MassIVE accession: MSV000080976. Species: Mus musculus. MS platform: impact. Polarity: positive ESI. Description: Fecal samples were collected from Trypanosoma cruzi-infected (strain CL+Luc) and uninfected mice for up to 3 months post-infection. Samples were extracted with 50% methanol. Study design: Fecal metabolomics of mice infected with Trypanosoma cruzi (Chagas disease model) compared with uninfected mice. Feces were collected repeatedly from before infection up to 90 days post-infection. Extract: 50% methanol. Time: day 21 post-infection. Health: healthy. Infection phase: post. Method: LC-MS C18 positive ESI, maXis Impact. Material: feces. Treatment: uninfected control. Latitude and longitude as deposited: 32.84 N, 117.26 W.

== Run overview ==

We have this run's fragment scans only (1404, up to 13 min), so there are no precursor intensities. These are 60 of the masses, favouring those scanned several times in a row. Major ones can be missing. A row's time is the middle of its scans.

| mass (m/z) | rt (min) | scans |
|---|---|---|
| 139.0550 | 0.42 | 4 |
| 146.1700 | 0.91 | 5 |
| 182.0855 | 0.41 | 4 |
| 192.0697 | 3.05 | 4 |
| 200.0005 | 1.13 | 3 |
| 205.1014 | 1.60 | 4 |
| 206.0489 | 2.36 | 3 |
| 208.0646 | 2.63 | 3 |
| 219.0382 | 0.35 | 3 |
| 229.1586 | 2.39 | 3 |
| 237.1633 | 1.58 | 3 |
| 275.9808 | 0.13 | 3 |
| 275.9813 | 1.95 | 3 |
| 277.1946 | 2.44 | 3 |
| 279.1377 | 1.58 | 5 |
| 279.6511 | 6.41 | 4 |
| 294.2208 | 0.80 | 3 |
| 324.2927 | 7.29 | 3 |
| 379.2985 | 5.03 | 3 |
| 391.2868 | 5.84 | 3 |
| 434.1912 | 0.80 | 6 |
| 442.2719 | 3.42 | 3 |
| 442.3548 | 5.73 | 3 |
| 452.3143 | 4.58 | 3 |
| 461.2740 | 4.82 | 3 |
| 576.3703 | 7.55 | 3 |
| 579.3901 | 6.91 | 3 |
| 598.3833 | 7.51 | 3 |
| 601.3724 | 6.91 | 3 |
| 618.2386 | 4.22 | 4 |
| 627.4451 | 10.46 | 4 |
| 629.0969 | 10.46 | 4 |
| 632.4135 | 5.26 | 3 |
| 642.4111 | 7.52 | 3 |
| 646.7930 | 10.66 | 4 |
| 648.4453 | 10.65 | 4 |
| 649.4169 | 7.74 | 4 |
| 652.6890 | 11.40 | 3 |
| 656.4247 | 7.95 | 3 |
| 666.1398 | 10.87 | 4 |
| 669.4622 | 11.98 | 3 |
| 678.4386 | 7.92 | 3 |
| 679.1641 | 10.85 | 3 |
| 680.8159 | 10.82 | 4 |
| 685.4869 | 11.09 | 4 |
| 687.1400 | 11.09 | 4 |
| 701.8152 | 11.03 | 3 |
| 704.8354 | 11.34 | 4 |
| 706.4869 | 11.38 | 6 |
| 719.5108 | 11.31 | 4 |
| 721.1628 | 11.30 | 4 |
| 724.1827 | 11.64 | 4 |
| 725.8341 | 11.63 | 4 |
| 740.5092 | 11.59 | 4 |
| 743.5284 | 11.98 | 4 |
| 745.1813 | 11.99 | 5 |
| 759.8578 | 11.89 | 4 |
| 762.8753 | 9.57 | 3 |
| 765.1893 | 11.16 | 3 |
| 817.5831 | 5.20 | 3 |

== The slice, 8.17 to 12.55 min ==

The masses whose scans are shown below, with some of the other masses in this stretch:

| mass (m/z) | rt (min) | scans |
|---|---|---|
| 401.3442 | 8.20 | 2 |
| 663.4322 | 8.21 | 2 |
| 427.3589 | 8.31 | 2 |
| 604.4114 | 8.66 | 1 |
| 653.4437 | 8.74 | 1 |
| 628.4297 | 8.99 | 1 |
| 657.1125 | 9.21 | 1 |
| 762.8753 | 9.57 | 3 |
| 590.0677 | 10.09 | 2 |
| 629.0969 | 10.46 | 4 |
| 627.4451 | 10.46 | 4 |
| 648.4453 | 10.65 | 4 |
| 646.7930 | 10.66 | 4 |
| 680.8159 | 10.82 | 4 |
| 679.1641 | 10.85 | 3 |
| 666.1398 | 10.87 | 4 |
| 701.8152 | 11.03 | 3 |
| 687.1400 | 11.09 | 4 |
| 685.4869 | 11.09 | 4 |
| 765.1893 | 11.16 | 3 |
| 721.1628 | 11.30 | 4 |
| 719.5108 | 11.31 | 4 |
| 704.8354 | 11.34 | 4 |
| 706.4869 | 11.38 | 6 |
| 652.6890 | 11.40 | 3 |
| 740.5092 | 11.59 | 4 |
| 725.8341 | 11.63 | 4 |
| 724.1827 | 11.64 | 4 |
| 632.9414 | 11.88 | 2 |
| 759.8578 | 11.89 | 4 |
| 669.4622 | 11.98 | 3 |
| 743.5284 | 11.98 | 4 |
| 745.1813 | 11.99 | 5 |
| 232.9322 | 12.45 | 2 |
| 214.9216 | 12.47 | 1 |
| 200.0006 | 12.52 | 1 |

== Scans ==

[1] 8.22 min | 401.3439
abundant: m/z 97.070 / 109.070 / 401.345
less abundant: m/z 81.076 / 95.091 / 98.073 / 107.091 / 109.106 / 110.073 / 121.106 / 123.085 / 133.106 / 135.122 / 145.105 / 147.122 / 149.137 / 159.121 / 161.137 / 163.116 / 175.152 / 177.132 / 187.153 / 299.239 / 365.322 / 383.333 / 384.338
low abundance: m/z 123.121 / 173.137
Likely formula C27H44O2 ([M+H]+, ion C27H45O2+). Some main peaks are unassigned, so the spectrum may be mixed.

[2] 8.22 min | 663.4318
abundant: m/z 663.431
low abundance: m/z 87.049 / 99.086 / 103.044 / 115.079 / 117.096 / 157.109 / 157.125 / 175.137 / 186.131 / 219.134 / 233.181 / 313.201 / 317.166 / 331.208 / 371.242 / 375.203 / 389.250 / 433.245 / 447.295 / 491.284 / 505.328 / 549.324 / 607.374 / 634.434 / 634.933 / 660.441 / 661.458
Mass differences fit C4H8 to 607.374. No formula scored well. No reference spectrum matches.

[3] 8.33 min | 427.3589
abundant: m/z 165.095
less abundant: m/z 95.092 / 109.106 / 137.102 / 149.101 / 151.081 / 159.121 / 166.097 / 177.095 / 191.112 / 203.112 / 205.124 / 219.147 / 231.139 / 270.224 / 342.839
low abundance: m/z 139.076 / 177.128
The ion is C29H47O2+. A better scan would help confirm this. Some main peaks are unassigned, so the spectrum may be mixed.

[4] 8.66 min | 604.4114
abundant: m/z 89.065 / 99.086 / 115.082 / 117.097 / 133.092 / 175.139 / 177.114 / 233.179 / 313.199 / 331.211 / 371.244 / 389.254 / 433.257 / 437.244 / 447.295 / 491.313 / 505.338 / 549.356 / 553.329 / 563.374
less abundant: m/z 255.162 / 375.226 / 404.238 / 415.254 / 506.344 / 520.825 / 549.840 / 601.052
Best ion formula, uncertain: C28H62NO10S+. This spectrum alone may not be enough to confirm it.

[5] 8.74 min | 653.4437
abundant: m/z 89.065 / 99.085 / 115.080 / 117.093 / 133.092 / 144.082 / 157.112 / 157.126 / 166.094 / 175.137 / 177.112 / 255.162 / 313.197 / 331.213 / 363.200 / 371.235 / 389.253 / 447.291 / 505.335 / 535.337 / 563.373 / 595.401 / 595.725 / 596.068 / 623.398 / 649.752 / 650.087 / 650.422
By mass alone: 144.082 C10H10N+, 117.093 C6H13O2+. No formula scored well. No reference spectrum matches.

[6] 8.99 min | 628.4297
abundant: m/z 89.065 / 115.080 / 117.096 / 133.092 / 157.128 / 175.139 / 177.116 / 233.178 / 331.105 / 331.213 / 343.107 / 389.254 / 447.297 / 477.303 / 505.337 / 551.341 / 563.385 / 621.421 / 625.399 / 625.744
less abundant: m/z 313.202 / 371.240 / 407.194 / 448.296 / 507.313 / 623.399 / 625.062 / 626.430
Likely siloxane background ion. A better scan would help confirm this. Confidence 0.93.

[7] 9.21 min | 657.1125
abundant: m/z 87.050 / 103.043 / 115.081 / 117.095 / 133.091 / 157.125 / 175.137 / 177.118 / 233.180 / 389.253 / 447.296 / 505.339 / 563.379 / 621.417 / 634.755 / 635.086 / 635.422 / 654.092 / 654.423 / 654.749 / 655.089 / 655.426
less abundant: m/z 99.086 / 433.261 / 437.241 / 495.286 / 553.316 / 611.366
By mass alone: 157.125 C9H17O2+. No formula scored well. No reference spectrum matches.

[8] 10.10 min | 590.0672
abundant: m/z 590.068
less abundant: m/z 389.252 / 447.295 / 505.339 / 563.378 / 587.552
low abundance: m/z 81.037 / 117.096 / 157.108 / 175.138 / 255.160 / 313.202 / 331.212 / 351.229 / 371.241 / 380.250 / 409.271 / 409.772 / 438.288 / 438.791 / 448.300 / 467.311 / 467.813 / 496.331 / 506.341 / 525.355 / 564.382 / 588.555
Likely inorganic or metal-containing ion. A better scan would help confirm this. Confidence 0.78.

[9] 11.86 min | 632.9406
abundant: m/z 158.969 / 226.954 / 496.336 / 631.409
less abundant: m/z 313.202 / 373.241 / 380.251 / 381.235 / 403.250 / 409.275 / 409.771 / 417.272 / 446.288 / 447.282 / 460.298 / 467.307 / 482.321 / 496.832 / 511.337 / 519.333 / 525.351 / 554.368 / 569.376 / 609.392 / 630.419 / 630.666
Likely inorganic or metal-containing ion. A better scan would help confirm this. Confidence 0.77.

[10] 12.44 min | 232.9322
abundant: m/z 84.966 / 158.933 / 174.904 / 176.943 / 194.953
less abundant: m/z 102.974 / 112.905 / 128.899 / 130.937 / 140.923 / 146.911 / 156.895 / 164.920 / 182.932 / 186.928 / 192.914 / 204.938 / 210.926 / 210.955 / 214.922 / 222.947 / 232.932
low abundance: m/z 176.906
Likely inorganic or metal-containing ion. Confidence 0.80.

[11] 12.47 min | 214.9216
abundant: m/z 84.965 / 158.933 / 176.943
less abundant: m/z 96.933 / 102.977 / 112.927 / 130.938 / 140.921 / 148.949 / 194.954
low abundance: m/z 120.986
Likely inorganic or metal-containing ion. Confidence 0.80.

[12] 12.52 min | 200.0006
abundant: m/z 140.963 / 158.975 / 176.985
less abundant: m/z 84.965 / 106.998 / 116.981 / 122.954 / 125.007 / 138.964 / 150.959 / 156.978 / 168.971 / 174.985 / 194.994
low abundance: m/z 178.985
Likely inorganic or metal-containing ion. Confidence 0.80.

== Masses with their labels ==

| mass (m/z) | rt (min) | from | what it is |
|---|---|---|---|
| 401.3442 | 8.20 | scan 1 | probably C27H44O2 [M+H]+ (the spectrum may be mixed) |
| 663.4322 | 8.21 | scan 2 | not assigned |
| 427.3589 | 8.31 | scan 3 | probably C29H47O2+ (the spectrum may be mixed) |
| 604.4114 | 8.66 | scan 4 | tentatively C28H62NO10S+ |
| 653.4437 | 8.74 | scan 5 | not assigned |
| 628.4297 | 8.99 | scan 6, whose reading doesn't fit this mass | not assigned |
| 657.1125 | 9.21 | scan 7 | not assigned |
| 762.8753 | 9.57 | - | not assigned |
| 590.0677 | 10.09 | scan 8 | probably an inorganic or metal-containing ion |
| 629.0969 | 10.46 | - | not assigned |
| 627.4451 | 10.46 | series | probably a PEG-type polymer or detergent, in a series with steps of C2H4O |
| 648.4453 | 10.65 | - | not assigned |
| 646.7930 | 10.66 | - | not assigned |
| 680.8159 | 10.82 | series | probably a PEG-type polymer or detergent, in a series with steps of C2H4O |
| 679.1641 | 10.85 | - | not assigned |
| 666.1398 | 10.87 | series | probably a PEG-type polymer or detergent, in a series with steps of C2H4O |
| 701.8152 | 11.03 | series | probably a PEG-type polymer or detergent, in a series with steps of C2H4O |
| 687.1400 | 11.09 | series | probably a PEG-type polymer or detergent, in a series with steps of C2H4O |
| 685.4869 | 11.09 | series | probably a PEG-type polymer or detergent, in a series with steps of C2H4O |
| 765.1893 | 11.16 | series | probably a PEG-type polymer or detergent, in a series with steps of C2H4O |
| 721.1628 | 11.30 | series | probably a PEG-type polymer or detergent, in a series with steps of C2H4O |
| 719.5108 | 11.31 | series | probably a PEG-type polymer or detergent, in a series with steps of C2H4O |
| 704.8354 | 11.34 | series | probably a PEG-type polymer or detergent, in a series with steps of C2H4O |
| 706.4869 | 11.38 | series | probably a PEG-type polymer or detergent, in a series with steps of C2H4O |
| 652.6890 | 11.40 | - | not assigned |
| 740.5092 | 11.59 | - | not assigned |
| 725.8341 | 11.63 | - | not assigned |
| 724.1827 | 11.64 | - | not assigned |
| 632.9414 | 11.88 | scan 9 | probably an inorganic or metal-containing ion |
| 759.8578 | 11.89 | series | probably a PEG-type polymer or detergent, in a series with steps of C2H4O |
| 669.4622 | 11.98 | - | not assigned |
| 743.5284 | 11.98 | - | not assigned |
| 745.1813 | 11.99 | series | probably a PEG-type polymer or detergent, in a series with steps of C2H4O |
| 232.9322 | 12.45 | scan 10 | probably an inorganic or metal-containing ion |
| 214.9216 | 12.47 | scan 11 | probably an inorganic or metal-containing ion |
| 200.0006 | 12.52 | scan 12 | probably an inorganic or metal-containing ion |